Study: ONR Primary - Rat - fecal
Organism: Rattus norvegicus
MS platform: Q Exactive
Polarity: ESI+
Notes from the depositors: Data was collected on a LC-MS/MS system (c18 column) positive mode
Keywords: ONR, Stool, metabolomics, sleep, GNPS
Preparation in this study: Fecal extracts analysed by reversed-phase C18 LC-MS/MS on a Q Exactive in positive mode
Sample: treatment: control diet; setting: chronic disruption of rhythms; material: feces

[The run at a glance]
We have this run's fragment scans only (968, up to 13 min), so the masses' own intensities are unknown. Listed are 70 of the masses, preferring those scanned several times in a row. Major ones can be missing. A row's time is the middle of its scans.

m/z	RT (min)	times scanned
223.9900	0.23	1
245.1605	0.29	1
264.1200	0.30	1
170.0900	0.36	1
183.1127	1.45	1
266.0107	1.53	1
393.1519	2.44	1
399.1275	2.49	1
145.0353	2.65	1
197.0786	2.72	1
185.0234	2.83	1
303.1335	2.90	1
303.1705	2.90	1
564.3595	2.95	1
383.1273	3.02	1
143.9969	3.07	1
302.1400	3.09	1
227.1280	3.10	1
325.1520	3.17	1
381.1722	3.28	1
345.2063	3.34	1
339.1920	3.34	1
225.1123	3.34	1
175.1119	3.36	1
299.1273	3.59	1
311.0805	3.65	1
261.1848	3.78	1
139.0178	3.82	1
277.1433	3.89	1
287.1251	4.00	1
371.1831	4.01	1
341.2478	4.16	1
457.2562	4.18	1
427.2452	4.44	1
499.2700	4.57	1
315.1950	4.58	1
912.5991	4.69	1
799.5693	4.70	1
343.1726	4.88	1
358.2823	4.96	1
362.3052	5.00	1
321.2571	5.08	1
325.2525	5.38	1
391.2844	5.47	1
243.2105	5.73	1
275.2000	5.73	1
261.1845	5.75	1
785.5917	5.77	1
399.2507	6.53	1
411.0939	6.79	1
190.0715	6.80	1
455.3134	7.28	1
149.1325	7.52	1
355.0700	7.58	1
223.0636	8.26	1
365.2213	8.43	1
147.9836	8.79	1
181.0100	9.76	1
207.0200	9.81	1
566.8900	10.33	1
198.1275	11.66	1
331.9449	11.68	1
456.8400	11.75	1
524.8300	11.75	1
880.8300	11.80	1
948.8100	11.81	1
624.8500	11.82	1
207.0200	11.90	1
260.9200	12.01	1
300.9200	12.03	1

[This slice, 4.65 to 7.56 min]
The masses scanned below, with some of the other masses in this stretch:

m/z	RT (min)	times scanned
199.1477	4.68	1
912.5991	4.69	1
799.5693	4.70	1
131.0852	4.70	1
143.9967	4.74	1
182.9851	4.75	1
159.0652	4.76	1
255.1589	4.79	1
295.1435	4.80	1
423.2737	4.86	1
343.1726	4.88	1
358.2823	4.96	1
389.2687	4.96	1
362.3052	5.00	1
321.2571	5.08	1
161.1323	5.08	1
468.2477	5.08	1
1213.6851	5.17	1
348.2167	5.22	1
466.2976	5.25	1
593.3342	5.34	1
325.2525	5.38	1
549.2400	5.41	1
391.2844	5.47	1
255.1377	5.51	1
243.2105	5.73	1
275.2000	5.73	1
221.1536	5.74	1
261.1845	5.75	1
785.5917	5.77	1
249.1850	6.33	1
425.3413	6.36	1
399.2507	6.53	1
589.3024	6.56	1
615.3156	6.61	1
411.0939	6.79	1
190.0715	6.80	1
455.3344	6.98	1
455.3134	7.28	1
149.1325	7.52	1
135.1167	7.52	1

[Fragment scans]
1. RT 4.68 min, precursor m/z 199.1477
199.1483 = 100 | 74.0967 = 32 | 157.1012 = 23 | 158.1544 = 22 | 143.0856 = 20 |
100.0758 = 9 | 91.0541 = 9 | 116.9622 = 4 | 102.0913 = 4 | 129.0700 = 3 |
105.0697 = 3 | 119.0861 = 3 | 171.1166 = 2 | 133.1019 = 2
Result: Tentative composition C15H19+.

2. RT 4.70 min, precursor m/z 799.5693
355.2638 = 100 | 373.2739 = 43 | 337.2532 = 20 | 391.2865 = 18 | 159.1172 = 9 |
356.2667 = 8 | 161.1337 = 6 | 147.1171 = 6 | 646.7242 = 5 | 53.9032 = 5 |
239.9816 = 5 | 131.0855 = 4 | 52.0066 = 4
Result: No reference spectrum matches. No formula scored well. Low-mass fragments fit 159.1172 C12H15+, 147.1171 C11H15+.

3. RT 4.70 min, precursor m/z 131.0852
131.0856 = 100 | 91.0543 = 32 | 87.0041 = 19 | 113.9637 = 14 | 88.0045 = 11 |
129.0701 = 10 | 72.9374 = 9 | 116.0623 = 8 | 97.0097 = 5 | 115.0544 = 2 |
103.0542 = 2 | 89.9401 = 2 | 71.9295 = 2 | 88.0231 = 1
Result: Tentative composition C10H11+.

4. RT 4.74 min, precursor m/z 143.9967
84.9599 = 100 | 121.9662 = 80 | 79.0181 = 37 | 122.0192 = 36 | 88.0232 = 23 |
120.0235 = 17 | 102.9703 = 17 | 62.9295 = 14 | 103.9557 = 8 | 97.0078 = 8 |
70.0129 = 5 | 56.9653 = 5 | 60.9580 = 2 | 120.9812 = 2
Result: Reads as inorganic or metal-containing ion. This scan alone may not settle the call.

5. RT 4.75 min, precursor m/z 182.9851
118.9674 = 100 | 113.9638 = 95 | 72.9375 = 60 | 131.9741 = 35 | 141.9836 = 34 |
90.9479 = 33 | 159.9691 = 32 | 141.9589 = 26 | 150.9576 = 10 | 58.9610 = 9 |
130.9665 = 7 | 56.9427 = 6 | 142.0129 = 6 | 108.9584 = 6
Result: Reads as inorganic or metal-containing ion.

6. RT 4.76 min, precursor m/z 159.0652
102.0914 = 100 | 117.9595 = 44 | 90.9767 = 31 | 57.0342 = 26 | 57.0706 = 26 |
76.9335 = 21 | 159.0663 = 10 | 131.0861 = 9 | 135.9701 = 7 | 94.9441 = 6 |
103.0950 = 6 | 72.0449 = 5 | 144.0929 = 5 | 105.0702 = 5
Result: Tentative composition C7H11O4+. The call may need more than this one scan.

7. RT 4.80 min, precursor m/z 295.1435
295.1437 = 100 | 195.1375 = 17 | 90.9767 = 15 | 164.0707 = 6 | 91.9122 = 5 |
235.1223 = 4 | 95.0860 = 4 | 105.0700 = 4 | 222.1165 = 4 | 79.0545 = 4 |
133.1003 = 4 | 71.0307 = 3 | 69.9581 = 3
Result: Tentative composition C18H19N2O2+. This scan alone may not settle the call.

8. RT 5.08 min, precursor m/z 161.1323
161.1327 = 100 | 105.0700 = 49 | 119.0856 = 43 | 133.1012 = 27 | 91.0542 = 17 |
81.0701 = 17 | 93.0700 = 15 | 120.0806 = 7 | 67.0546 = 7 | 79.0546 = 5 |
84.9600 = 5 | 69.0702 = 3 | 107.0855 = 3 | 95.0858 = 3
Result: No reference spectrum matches. Tentative formulas, best first: C12H17+, score 0.83. Under C12H17+: assigned ions: 133.1012 C10H13+, 119.0856 C9H11+, 107.0855 C8H11+, 105.0700 C8H9+, 95.0858 C7H11+, 93.0700 C7H9+, 91.0542 C7H7+, 81.0701 C6H9+, 79.0546 C6H7+, 69.0702 C5H9+, 67.0546 C5H7+. Mass differences fit C2H4 to 133.1012, C3H6 to 119.0856, C4H8 to 105.0700, C5H8 to 93.0700.

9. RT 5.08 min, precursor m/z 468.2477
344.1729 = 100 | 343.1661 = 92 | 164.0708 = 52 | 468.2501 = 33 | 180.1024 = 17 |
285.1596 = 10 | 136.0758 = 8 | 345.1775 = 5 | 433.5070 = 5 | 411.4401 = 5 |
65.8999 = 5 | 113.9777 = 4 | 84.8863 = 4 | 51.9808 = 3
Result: Tentative composition C24H35N3NaO5+. Another ion of the same compound would help confirm this.
Peaks:
136.0758 C8H10NO+
164.0708 C9H10NO2+
180.1024 C10H14NO2+
285.1596 C17H21N2O2+ (loss of C7H14NNaO3)
344.1729 C19H24N2O4+•
468.2501 C24H35N3NaO5+ (precursor)

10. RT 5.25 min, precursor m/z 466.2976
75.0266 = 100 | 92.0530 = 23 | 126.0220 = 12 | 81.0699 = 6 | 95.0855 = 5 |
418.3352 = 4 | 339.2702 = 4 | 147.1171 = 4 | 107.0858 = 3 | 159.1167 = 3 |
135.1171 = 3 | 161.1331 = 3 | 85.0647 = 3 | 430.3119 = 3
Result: Tentative composition C26H44NO4S+.
Peaks:
75.0266 C3H7S+
81.0699 C6H9+
92.0530 C3H10NS+
95.0855 C7H11+
126.0220 C2H8NO3S+
147.1171 C11H15+

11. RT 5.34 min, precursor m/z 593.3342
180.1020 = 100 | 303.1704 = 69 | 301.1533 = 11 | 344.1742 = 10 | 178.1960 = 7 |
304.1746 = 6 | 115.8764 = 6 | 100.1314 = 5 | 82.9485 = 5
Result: [M+H]+ of C33H44N4O6; a weak lead is Urobilinogen, CCC1=C(C)C(Cc2[nH]c(Cc3[nH]c(CC4NC(=O)C(C)=C4CC)c(C)c3CCC(=O)O)c(CCC(=O)O)c2C)NC1=O or something close to it.
Possible structures for C33H44N4O6 [M+H]+ (probability):
Urobilinogen, CCC1=C(C)C(Cc2[nH]c(Cc3[nH]c(CC4NC(=O)C(C)=C4CC)c(C)c3CCC(=O)O)c(CCC(=O)O)c2C)NC1=O 36%
CCC1=C(C)C(Cc2[nH]c(Cc3[nH]c(CC4NC(=O)C(CC)=C4C)c(C)c3CCC(=O)O)c(CCC(=O)O)c2C)NC1=O 6%
none of these 58%
Peaks:
180.1020 C10H14NO2+
301.1533 C14H23NO6+•
303.1704 C17H23N2O3+
344.1742 C19H24N2O4+•

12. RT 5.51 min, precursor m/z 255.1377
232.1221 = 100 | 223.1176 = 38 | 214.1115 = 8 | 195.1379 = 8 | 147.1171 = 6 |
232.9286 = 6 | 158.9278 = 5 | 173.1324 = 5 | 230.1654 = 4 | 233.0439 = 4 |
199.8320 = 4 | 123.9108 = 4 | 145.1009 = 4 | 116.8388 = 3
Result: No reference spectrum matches. No formula scored well. Low-mass fragments fit 173.1324 C13H17+, 147.1171 C11H15+.

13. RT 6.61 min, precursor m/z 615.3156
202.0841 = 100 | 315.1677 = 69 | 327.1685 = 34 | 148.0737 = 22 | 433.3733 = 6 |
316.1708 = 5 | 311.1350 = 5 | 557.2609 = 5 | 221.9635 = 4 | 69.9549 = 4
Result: Ion C33H44N4NaO6+, likely [M+Na]+ of C33H44N4O6; structure open.
Possible structures for C33H44N4O6 [M+Na]+ (probability):
C=CC1=C(C)C(Cc2[nH]c(CC3=C(CCC(=O)O)C(C)C(=CC4NC(=O)C(C)C4CC)N3)c(CCC(=O)O)c2C)NC1=O 14%
none of these 86%
Peaks:
148.0737 C7H11NNaO+
202.0841 C10H13NNaO2+
311.1350 C13H19N4O5+
327.1685 C17H24N2NaO3+
557.2609 C31H38N2NaO6+ (loss of C2H6N2)

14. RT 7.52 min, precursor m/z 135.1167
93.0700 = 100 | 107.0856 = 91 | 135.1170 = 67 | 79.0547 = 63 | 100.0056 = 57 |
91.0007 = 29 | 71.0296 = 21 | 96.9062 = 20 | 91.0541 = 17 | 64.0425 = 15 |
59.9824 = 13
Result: Ion formula C10H15+; adduct and structure open.
Peaks:
79.0547 C6H7+ (loss of C4H8)
91.0541 C7H7+ (loss of C3H8)
93.0700 C7H9+ (loss of C3H6)
107.0856 C8H11+ (loss of C2H4)
135.1170 C10H15+ (precursor)

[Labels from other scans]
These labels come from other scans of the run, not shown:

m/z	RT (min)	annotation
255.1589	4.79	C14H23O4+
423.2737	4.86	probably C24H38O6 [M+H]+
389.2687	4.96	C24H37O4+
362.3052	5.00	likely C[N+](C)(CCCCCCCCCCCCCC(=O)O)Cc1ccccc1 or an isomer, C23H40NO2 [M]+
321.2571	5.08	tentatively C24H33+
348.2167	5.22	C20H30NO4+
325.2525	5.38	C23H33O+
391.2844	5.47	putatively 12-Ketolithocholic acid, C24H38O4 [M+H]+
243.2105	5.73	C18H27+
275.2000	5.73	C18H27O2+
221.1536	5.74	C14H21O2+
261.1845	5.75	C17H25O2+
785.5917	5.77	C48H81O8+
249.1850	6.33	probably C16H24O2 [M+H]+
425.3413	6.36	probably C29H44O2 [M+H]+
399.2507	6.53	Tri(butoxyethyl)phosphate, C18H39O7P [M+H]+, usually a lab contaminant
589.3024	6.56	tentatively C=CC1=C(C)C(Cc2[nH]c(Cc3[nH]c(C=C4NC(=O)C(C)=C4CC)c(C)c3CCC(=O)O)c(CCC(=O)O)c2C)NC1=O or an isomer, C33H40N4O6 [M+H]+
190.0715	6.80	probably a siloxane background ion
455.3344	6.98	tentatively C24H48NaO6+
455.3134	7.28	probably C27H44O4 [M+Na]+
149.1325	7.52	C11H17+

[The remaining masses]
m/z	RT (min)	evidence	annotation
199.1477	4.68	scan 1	tentatively C15H19+
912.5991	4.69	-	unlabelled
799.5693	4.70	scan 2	unlabelled
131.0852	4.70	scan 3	tentatively C10H11+
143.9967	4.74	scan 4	probably an inorganic or metal-containing ion
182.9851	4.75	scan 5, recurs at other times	probably an inorganic or metal-containing ion (perhaps background, or a peak's tail)
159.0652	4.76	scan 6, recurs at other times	tentatively C7H11O4+ (perhaps background, or a peak's tail)
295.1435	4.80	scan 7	tentatively C18H19N2O2+
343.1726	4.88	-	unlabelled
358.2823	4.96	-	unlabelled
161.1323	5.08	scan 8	unlabelled
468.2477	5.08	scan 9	tentatively C24H35N3NaO5+
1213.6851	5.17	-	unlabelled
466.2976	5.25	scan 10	tentatively C26H44NO4S+
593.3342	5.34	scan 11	tentatively Urobilinogen or an isomer, C33H44N4O6 [M+H]+
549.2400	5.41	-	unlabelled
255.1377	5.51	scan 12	unlabelled
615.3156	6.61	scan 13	probably C33H44N4O6 [M+Na]+
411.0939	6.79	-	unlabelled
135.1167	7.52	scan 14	C10H15+